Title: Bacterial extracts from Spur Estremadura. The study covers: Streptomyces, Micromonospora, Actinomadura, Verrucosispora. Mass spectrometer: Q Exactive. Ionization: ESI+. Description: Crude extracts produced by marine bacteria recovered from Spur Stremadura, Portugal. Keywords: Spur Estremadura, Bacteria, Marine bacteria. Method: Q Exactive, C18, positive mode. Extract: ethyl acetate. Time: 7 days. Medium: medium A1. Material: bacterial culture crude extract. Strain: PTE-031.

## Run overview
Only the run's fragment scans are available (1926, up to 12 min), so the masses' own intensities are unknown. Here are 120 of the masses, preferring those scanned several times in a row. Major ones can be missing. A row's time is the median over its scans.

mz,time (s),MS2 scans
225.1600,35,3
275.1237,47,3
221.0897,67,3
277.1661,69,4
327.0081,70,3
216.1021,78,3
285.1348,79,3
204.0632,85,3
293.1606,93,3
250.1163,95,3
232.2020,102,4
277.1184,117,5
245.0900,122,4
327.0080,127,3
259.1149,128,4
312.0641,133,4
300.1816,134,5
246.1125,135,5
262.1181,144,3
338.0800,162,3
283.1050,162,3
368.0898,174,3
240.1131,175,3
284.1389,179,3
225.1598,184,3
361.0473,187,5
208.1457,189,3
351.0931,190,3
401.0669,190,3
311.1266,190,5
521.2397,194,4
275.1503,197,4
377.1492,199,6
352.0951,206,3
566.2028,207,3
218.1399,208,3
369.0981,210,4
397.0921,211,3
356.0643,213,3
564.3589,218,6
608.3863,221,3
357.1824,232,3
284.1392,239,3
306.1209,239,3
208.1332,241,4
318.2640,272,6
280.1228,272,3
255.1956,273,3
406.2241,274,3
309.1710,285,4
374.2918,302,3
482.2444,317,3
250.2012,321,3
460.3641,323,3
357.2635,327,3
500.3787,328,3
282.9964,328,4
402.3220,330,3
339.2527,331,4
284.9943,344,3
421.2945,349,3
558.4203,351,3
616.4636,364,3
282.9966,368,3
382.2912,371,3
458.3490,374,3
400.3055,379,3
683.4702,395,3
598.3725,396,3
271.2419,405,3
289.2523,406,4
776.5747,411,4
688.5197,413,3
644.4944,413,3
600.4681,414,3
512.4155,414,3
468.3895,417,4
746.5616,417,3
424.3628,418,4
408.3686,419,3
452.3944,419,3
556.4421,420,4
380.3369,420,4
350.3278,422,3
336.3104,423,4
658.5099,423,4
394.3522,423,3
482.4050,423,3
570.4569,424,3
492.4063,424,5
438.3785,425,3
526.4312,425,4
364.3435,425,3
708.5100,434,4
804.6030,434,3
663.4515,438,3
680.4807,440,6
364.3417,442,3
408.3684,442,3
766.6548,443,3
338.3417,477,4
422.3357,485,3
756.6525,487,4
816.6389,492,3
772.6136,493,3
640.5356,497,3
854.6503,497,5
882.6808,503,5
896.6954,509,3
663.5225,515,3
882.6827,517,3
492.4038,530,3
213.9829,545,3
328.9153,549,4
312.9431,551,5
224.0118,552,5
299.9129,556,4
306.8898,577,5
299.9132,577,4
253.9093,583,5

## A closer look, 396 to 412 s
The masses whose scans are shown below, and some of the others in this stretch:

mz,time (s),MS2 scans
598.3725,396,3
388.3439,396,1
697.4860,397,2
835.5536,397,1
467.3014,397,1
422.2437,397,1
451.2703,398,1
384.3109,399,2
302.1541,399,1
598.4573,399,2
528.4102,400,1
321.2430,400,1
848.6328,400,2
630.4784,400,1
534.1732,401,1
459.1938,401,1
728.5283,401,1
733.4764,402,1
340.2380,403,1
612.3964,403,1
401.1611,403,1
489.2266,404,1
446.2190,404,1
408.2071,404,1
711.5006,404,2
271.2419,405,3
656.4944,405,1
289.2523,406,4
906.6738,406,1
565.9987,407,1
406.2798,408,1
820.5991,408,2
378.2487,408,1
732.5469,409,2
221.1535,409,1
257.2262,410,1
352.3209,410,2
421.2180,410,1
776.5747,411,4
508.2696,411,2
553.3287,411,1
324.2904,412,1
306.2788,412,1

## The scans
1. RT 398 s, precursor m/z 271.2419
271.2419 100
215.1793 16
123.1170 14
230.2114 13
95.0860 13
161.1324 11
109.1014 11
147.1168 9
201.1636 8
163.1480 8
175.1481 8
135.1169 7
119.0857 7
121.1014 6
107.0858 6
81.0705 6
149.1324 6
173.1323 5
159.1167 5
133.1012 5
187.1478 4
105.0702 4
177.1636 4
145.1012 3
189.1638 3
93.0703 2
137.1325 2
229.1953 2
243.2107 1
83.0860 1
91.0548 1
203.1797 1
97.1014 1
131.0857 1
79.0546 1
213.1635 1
Composition C20H31+; not identified further. (p = 1.00).
Peak formulas, by exact mass: m/z 79.0546 C6H7+ loss of C14H24 | m/z 81.0705 C6H9+ loss of C14H22 | m/z 83.0860 C6H11+ loss of C14H20 | m/z 91.0548 C7H7+ loss of C13H24 | m/z 93.0703 C7H9+ loss of C13H22 | m/z 95.0860 C7H11+ loss of C13H20 | m/z 97.1014 C7H13+ loss of C13H18 | m/z 105.0702 C8H9+ loss of C12H22 | m/z 107.0858 C8H11+ loss of C12H20 | m/z 109.1014 C8H13+ loss of C12H18 | m/z 119.0857 C9H11+ loss of C11H20 | m/z 121.1014 C9H13+ loss of C11H18 | m/z 123.1170 C9H15+ loss of C11H16 | m/z 131.0857 C10H11+ loss of C10H20 | m/z 133.1012 C10H13+ loss of C10H18 | m/z 135.1169 C10H15+ loss of C10H16 | m/z 137.1325 C10H17+ loss of C10H14 | m/z 145.1012 C11H13+ loss of C9H18 | m/z 147.1168 C11H15+ loss of C9H16 | m/z 149.1324 C11H17+ loss of C9H14 | m/z 159.1167 C12H15+ loss of C8H16 | m/z 161.1324 C12H17+ loss of C8H14 | m/z 163.1480 C12H19+ loss of C8H12 | m/z 173.1323 C13H17+ loss of C7H14 | m/z 175.1481 C13H19+ loss of C7H12 | m/z 177.1636 C13H21+ loss of C7H10 | m/z 187.1478 C14H19+ loss of C6H12 | m/z 189.1638 C14H21+ loss of C6H10 | m/z 201.1636 C15H21+ loss of C5H10 | m/z 203.1797 C15H23+ loss of C5H8 | m/z 215.1793 C16H23+ loss of C4H8 | m/z 229.1953 C17H25+ loss of C3H6 | m/z 243.2107 C18H27+ loss of C2H4 | m/z 271.2419 precursor

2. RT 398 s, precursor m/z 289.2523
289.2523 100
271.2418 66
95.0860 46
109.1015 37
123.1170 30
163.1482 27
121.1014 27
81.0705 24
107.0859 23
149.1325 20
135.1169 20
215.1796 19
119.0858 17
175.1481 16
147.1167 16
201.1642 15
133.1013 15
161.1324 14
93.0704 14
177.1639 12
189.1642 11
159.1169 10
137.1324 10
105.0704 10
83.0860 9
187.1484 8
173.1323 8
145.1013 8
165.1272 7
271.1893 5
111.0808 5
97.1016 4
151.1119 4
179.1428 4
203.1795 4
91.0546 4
Composition C20H33O+; not identified further. (p = 1.00).
Peak formulas, by exact mass: m/z 81.0705 C6H9+ | m/z 83.0860 C6H11+ | m/z 91.0546 C7H7+ loss of C13H26O | m/z 93.0704 C7H9+ loss of C13H24O | m/z 95.0860 C7H11+ loss of C13H22O | m/z 97.1016 C7H13+ loss of C13H20O | m/z 105.0704 C8H9+ loss of C12H24O | m/z 107.0859 C8H11+ loss of C12H22O | m/z 109.1015 C8H13+ loss of C12H20O | m/z 111.0808 C7H11O+ loss of C13H22 | m/z 119.0858 C9H11+ loss of C11H22O | m/z 121.1014 C9H13+ loss of C11H20O | m/z 123.1170 C9H15+ loss of C11H18O | m/z 133.1013 C10H13+ loss of C10H20O | m/z 135.1169 C10H15+ loss of C10H18O | m/z 137.1324 C10H17+ loss of C10H16O | m/z 145.1013 C11H13+ loss of C9H20O | m/z 147.1167 C11H15+ loss of C9H18O | m/z 149.1325 C11H17+ loss of C9H16O | m/z 151.1119 C10H15O+ loss of C10H18 | m/z 159.1169 C12H15+ loss of C8H18O | m/z 161.1324 C12H17+ loss of C8H16O | m/z 163.1482 C12H19+ loss of C8H14O | m/z 165.1272 C11H17O+ loss of C9H16 | m/z 173.1323 C13H17+ loss of C7H16O | m/z 175.1481 C13H19+ loss of C7H14O | m/z 177.1639 C13H21+ loss of C7H12O | m/z 179.1428 C12H19O+ loss of C8H14 | m/z 187.1484 C14H19+ loss of C6H14O | m/z 189.1642 C14H21+ loss of C6H12O | m/z 201.1642 C15H21+ loss of C5H12O | m/z 203.1795 C15H23+ loss of C5H10O | m/z 215.1796 C16H23+ loss of C4H10O | m/z 271.2418 C20H31+ loss of H2O | m/z 289.2523 precursor

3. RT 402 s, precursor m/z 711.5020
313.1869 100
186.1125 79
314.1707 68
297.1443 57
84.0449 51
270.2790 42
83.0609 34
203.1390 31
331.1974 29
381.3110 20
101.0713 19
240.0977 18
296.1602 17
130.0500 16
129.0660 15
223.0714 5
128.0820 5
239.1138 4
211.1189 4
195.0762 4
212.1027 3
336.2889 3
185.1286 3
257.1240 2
C36H67N6O8+; most likely C36H66N6O8 as [M+H]+. No structure assigned. (p = 0.78).
Peak formulas, by exact mass: m/z 83.0609 C4H7N2+ | m/z 84.0449 C4H6NO+ | m/z 101.0713 C4H9N2O+ | m/z 128.0820 C5H10N3O+ | m/z 129.0660 C5H9N2O2+ | m/z 130.0500 C5H8NO3+ | m/z 186.1125 C9H16NO3+ | m/z 203.1390 C9H19N2O3+ | m/z 240.0977 C10H14N3O4+ | m/z 270.2790 C17H36NO+ | m/z 296.1602 C14H22N3O4+ | m/z 314.1707 C14H24N3O5+ | m/z 331.1974 C14H27N4O5+ | m/z 381.3110 C22H41N2O3+

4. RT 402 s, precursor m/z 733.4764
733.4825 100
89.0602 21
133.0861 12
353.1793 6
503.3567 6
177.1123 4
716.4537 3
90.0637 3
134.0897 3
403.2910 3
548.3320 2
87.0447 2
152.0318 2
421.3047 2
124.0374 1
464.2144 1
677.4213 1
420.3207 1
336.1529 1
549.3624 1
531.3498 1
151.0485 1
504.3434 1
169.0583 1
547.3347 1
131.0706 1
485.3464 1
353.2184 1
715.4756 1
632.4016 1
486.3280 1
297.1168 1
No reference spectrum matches. No formula scored well. Small ions: 89.0602 C4H9O2+, 87.0447 C4H7O2+. Commonly read as 89.0602 (polyethylene glycol unit), though other structures fit.

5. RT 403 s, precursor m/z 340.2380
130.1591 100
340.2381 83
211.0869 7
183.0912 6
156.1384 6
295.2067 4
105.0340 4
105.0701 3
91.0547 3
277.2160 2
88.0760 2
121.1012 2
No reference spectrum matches. Tentative formulas, best first: C21H30N3O+ 0.51. The first would be C21H29N3O as [M+H]+. Under C21H30N3O+: assigned product ions: 211.0869 C13H11N2O+, 183.0912 C12H11N2+, 156.1384 C9H18NO+, 130.1591 C8H20N+, 105.0340 C7H5O+.

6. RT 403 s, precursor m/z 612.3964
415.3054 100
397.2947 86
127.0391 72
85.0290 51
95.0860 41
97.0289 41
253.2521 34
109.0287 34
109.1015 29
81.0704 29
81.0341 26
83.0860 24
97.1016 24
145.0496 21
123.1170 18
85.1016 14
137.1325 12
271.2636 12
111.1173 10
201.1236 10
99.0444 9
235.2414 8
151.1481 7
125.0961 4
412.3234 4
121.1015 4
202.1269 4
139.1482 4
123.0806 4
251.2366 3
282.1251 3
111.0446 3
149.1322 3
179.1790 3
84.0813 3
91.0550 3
C29H58NO12+; most likely C29H54O12 as [M+NH4]+. No structure assigned. (p = 0.98).
Peak formulas, by exact mass: m/z 81.0341 C5H5O+ | m/z 81.0704 C6H9+ | m/z 83.0860 C6H11+ | m/z 85.0290 C4H5O2+ | m/z 85.1016 C6H13+ | m/z 95.0860 C7H11+ | m/z 97.0289 C5H5O2+ | m/z 97.1016 C7H13+ | m/z 99.0444 C5H7O2+ | m/z 109.0287 C6H5O2+ | m/z 109.1015 C8H13+ | m/z 111.1173 C8H15+ | m/z 123.1170 C9H15+ | m/z 125.0961 C8H13O+ | m/z 127.0391 C6H7O3+ | m/z 137.1325 C10H17+ | m/z 145.0496 C6H9O4+ | m/z 151.1481 C11H19+ | m/z 235.2414 C17H31+ | m/z 253.2521 C17H33O+ | m/z 271.2636 C17H35O2+ | m/z 415.3054 C23H43O6+ loss of C6H15NO6

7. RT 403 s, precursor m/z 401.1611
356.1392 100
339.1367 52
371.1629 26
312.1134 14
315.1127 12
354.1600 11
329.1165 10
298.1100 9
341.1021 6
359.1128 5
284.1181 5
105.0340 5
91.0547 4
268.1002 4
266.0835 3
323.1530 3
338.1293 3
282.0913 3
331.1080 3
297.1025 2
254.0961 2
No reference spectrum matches. Tentative formulas, best first: C23H21N4O3+ 0.16. Mass differences fit CH3NO to 356.1392.

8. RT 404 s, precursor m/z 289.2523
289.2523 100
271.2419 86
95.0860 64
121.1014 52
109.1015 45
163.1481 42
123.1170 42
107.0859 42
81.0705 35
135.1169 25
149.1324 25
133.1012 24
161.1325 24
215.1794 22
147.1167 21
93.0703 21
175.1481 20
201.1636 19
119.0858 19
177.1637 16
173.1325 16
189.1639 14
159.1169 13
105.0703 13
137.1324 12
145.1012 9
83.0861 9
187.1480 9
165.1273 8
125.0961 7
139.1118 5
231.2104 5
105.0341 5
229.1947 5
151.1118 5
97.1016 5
Composition C20H33O+; not identified further. (p = 1.00). Likely class: Prenol lipids.
Peak formulas, by exact mass: m/z 81.0705 C6H9+ | m/z 83.0861 C6H11+ | m/z 93.0703 C7H9+ loss of C13H24O | m/z 95.0860 C7H11+ loss of C13H22O | m/z 97.1016 C7H13+ loss of C13H20O | m/z 105.0341 C7H5O+ loss of C13H28 | m/z 105.0703 C8H9+ loss of C12H24O | m/z 107.0859 C8H11+ loss of C12H22O | m/z 109.1015 C8H13+ loss of C12H20O | m/z 119.0858 C9H11+ loss of C11H22O | m/z 121.1014 C9H13+ loss of C11H20O | m/z 123.1170 C9H15+ loss of C11H18O | m/z 125.0961 C8H13O+ loss of C12H20 | m/z 133.1012 C10H13+ loss of C10H20O | m/z 135.1169 C10H15+ loss of C10H18O | m/z 137.1324 C10H17+ loss of C10H16O | m/z 139.1118 C9H15O+ loss of C11H18 | m/z 145.1012 C11H13+ loss of C9H20O | m/z 147.1167 C11H15+ loss of C9H18O | m/z 149.1324 C11H17+ loss of C9H16O | m/z 151.1118 C10H15O+ loss of C10H18 | m/z 159.1169 C12H15+ loss of C8H18O | m/z 161.1325 C12H17+ loss of C8H16O | m/z 163.1481 C12H19+ loss of C8H14O | m/z 165.1273 C11H17O+ loss of C9H16 | m/z 173.1325 C13H17+ loss of C7H16O | m/z 175.1481 C13H19+ loss of C7H14O | m/z 177.1637 C13H21+ loss of C7H12O | m/z 187.1480 C14H19+ loss of C6H14O | m/z 189.1639 C14H21+ loss of C6H12O | m/z 201.1636 C15H21+ loss of C5H12O | m/z 215.1794 C16H23+ loss of C4H10O | m/z 229.1947 C17H25+ loss of C3H8O | m/z 231.2104 C17H27+ loss of C3H6O | m/z 271.2419 C20H31+ loss of H2O | m/z 289.2523 precursor

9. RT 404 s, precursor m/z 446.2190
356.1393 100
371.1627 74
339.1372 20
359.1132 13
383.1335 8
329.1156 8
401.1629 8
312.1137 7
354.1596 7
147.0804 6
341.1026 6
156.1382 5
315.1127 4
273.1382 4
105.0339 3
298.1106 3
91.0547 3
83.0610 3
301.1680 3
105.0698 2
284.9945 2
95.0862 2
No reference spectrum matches. No formula scored well.

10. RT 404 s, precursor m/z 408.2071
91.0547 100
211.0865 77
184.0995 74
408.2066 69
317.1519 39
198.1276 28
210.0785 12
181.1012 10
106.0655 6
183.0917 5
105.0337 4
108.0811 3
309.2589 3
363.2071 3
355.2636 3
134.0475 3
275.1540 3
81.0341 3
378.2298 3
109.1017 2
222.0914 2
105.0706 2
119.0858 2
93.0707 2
Best ion formula, uncertain: C27H26N3O+. (p = 0.65).
Peak formulas, by exact mass: m/z 91.0547 C7H7+ | m/z 106.0655 C7H8N+ | m/z 181.1012 C14H13+ | m/z 183.0917 C12H11N2+ | m/z 184.0995 C12H12N2+• | m/z 198.1276 C14H16N+ | m/z 210.0785 C13H10N2O+• | m/z 211.0865 C13H11N2O+ loss of C14H15N | m/z 317.1519 C20H19N3O+• | m/z 408.2066 precursor

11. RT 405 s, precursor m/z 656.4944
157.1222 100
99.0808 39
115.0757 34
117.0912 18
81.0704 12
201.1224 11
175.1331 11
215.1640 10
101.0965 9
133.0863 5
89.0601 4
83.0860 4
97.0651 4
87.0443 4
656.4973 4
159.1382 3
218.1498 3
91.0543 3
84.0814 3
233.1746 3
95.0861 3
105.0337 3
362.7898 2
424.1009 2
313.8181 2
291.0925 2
C33H70NO11+; most likely C33H66O11 as [M+NH4]+. No structure assigned. (p = 0.86). Likely class: Organooxygen compounds.
Structure candidates for C33H66O11 [M+NH4]+, most likely first: C=CCOCC(C)OCC(C)OCC(C)OCC(C)OCC(C)OCC(C)OCC(C)OCC(C)OCC(C)OCC(C)O (in silico) 15% | C=CCOC(C)COC(C)COC(C)COC(C)COC(C)COC(C)COC(C)COC(C)COC(C)COC(C)CO (in silico) 5% | none of these 80%
Peak formulas, by exact mass: m/z 81.0704 C6H9+ | m/z 89.0601 C4H9O2+ | m/z 99.0808 C6H11O+ | m/z 101.0965 C6H13O+ | m/z 115.0757 C6H11O2+ | m/z 117.0912 C6H13O2+ | m/z 133.0863 C6H13O3+ | m/z 157.1222 C9H17O2+ | m/z 175.1331 C9H19O3+ | m/z 215.1640 C12H23O3+ | m/z 656.4973 precursor

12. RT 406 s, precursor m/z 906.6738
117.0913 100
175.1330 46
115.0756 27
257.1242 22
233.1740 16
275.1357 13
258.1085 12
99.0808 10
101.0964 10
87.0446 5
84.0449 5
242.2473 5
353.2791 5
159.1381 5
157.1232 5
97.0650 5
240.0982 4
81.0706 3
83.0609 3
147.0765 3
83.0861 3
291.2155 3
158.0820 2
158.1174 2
Likely CC(O)COC(C)COC(C)COC(C)COC(C)COC(C)COC(C)COC(C)COC(C)COC(C)COC(C)COC(C)COC(C)COC(C)COC(C)CO (C45H92O16, [M+NH4]+). (p = 0.75). Likely class: Organooxygen compounds.
Structure candidates for C45H92O16 [M+NH4]+, most likely first: CC(O)COC(C)COC(C)COC(C)COC(C)COC(C)COC(C)COC(C)COC(C)COC(C)COC(C)COC(C)COC(C)COC(C)COC(C)CO 75% | none of these 25%
Peak formulas, by exact mass: m/z 87.0446 C4H7O2+ | m/z 97.0650 C6H9O+ | m/z 99.0808 C6H11O+ | m/z 101.0964 C6H13O+ | m/z 115.0756 C6H11O2+ | m/z 117.0913 C6H13O2+ | m/z 157.1232 C9H17O2+ | m/z 159.1381 C9H19O2+ | m/z 175.1330 C9H19O3+ | m/z 233.1740 C12H25O4+ | m/z 242.2473 C15H32NO+ | m/z 257.1242 C9H21O8+ | m/z 258.1085 C12H18O6+•

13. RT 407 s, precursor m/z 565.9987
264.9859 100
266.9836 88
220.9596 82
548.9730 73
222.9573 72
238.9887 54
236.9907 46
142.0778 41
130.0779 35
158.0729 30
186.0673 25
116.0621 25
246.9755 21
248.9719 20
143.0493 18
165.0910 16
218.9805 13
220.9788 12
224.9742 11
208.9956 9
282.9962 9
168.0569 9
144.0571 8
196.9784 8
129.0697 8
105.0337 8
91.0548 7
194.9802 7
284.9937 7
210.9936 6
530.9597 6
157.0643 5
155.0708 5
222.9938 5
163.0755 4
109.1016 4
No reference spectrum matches. No formula scored well. Mass differences fit NH3 to 548.9730. Small ions: 129.0697 C10H9+, 91.0548 C7H7+.

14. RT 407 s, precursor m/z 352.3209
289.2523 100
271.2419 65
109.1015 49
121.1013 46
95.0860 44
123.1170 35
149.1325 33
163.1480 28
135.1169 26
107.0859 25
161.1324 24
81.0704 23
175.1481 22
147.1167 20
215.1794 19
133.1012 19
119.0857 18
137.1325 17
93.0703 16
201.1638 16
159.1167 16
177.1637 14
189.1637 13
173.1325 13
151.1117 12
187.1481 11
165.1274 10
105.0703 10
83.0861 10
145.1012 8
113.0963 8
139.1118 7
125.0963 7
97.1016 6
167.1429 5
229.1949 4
C22H42NO2+; most likely C22H38O2 as [M+NH4]+. No structure assigned. (p = 0.81).
Peak formulas, by exact mass: m/z 81.0704 C6H9+ | m/z 83.0861 C6H11+ | m/z 93.0703 C7H9+ | m/z 95.0860 C7H11+ | m/z 97.1016 C7H13+ | m/z 105.0703 C8H9+ | m/z 107.0859 C8H11+ | m/z 109.1015 C8H13+ | m/z 113.0963 C7H13O+ | m/z 119.0857 C9H11+ | m/z 121.1013 C9H13+ | m/z 123.1170 C9H15+ | m/z 125.0963 C8H13O+ | m/z 133.1012 C10H13+ | m/z 135.1169 C10H15+ | m/z 137.1325 C10H17+ | m/z 139.1118 C9H15O+ | m/z 145.1012 C11H13+ | m/z 147.1167 C11H15+ | m/z 149.1325 C11H17+ | m/z 151.1117 C10H15O+ | m/z 159.1167 C12H15+ | m/z 161.1324 C12H17+ | m/z 163.1480 C12H19+ loss of C10H23NO2 | m/z 165.1274 C11H17O+ loss of C11H25NO | m/z 167.1429 C11H19O+ loss of C11H23NO | m/z 173.1325 C13H17+ | m/z 175.1481 C13H19+ | m/z 177.1637 C13H21+ loss of C9H21NO2 | m/z 187.1481 C14H19+ | m/z 189.1637 C14H21+ | m/z 271.2419 C20H31+ | m/z 289.2523 C20H33O+

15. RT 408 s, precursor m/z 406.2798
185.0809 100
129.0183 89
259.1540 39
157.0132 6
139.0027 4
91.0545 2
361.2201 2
C20H40NO7+; most likely C20H36O7 as [M+NH4]+. No structure assigned. (p = 0.99). Likely class: Carboxylic acids and derivatives.
Structure candidates for C20H36O7 [M+NH4]+, most likely first: CCCCCCOC(=O)C(O)(CC(=O)OCCCC)CC(=O)OCCCC 28% | CCCCCCOC(=O)CC(O)(CC(=O)OCCCC)C(=O)OCCCC (in silico) 15% | tributyl 2-ethoxypropane-1,2,3-tricarboxylate, CCCCOC(=O)CC(CC(=O)OCCCC)(OCC)C(=O)OCCCC 4% | none of these 53%
Peak formulas, by exact mass: m/z 129.0183 C5H5O4+ | m/z 157.0132 C6H5O5+ | m/z 185.0809 C9H13O4+ | m/z 259.1540 C13H23O5+ loss of C7H17NO2

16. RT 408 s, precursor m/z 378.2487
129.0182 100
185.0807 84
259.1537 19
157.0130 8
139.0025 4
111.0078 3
[M+NH4]+ of Tributyl citrate (C18H32O7); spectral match. CCCCOC(=O)CC(O)(CC(=O)OCCCC)C(=O)OCCCC.
Peak formulas, by exact mass: m/z 111.0078 C5H3O3+ | m/z 129.0182 C5H5O4+ | m/z 157.0130 C6H5O5+ | m/z 185.0807 C9H13O4+ | m/z 259.1537 C13H23O5+ loss of C5H13NO2

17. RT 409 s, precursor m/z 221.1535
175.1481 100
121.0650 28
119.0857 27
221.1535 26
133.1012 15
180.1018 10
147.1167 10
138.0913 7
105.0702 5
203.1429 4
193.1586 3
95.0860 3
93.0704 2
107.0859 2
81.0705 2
Composition C14H21O2+; not identified further. (p = 1.00).
Peak formulas, by exact mass: m/z 105.0702 C8H9+ loss of C6H12O2 | m/z 119.0857 C9H11+ loss of C5H10O2 | m/z 121.0650 C8H9O+ loss of C6H12O | m/z 133.1012 C10H13+ loss of C4H8O2 | m/z 147.1167 C11H15+ loss of C3H6O2 | m/z 175.1481 C13H19+ loss of CH2O2 | m/z 221.1535 precursor

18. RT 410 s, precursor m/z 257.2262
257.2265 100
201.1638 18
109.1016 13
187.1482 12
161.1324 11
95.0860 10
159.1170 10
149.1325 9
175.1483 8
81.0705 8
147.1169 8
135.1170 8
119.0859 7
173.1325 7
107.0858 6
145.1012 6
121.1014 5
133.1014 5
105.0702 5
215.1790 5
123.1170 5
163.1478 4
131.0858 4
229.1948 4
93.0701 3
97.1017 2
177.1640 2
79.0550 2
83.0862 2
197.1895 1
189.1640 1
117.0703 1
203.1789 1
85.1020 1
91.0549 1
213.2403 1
Composition C19H29+; not identified further. (p = 1.00).
Peak formulas, by exact mass: m/z 79.0550 C6H7+ loss of C13H22 | m/z 81.0705 C6H9+ loss of C13H20 | m/z 83.0862 C6H11+ loss of C13H18 | m/z 85.1020 C6H13+ loss of C13H16 | m/z 93.0701 C7H9+ loss of C12H20 | m/z 95.0860 C7H11+ loss of C12H18 | m/z 97.1017 C7H13+ loss of C12H16 | m/z 105.0702 C8H9+ loss of C11H20 | m/z 107.0858 C8H11+ loss of C11H18 | m/z 109.1016 C8H13+ loss of C11H16 | m/z 117.0703 C9H9+ loss of C10H20 | m/z 119.0859 C9H11+ loss of C10H18 | m/z 121.1014 C9H13+ loss of C10H16 | m/z 123.1170 C9H15+ loss of C10H14 | m/z 131.0858 C10H11+ loss of C9H18 | m/z 133.1014 C10H13+ loss of C9H16 | m/z 135.1170 C10H15+ loss of C9H14 | m/z 145.1012 C11H13+ loss of C8H16 | m/z 147.1169 C11H15+ loss of C8H14 | m/z 149.1325 C11H17+ loss of C8H12 | m/z 159.1170 C12H15+ loss of C7H14 | m/z 161.1324 C12H17+ loss of C7H12 | m/z 163.1478 C12H19+ loss of C7H10 | m/z 173.1325 C13H17+ loss of C6H12 | m/z 175.1483 C13H19+ loss of C6H10 | m/z 177.1640 C13H21+ loss of C6H8 | m/z 187.1482 C14H19+ loss of C5H10 | m/z 189.1640 C14H21+ loss of C5H8 | m/z 201.1638 C15H21+ loss of C4H8 | m/z 203.1789 C15H23+ loss of C4H6 | m/z 215.1790 C16H23+ loss of C3H6 | m/z 229.1948 C17H25+ loss of C2H4 | m/z 257.2265 precursor

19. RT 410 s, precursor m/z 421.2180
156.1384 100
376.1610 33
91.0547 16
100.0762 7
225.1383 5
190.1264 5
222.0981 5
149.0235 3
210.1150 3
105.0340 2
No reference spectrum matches. Tentative formulas, best first: C18H33N2O9+ 0.29. Mass differences fit C2H7N to 376.1610. Small ions: 100.0762 C5H10NO+, 91.0547 C7H7+. Commonly read as 91.0547 (benzyl or tropylium), though other structures fit.

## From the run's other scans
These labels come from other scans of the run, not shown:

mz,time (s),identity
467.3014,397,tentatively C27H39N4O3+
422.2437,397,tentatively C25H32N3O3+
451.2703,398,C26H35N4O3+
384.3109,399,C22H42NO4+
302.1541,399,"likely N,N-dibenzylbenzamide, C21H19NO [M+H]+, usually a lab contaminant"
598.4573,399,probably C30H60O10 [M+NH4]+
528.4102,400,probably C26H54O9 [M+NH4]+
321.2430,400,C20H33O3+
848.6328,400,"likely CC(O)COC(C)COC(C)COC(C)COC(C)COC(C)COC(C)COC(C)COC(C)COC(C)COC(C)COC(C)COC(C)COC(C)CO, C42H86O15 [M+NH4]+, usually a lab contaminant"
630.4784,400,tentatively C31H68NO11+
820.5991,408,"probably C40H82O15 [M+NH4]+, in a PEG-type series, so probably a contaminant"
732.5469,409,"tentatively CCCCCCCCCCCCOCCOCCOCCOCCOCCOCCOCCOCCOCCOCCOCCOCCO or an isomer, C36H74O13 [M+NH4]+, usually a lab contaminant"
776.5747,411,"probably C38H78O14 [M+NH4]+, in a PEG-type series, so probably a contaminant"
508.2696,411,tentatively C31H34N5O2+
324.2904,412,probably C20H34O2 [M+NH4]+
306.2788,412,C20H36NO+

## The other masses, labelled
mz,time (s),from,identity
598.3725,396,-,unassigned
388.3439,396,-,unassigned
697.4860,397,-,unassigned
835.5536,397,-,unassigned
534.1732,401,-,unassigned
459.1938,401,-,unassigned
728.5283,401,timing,probably [M+NH4]+ of the molecule that gives 711.5006 (C36H66N6O8)
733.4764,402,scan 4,unassigned
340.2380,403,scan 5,unassigned
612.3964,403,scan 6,probably C29H54O12 [M+NH4]+
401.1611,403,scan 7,unassigned
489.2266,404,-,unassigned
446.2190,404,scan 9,unassigned
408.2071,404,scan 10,tentatively C27H26N3O+
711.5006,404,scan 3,probably C36H66N6O8 [M+H]+
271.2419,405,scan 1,C20H31+
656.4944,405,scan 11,probably C33H66O11 [M+NH4]+
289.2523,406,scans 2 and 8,C20H33O+
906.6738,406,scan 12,"likely CC(O)COC(C)COC(C)COC(C)COC(C)COC(C)COC(C)COC(C)COC(C)COC(C)COC(C)COC(C)COC(C)COC(C)COC(C)CO, C45H92O16 [M+NH4]+, usually a lab contaminant"
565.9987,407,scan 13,unassigned
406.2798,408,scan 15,probably C20H36O7 [M+NH4]+
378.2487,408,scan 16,"putatively Tributyl citrate, C18H32O7 [M+NH4]+, usually a lab contaminant"
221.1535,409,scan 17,C14H21O2+
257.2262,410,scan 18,C19H29+
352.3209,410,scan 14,probably C22H38O2 [M+NH4]+
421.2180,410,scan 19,unassigned
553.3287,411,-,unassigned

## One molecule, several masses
- At 404 s, 2 masses probably come from one molecule, C36H66N6O8: 711.5006 [M+H]+ and 728.5283 [M+NH4]+.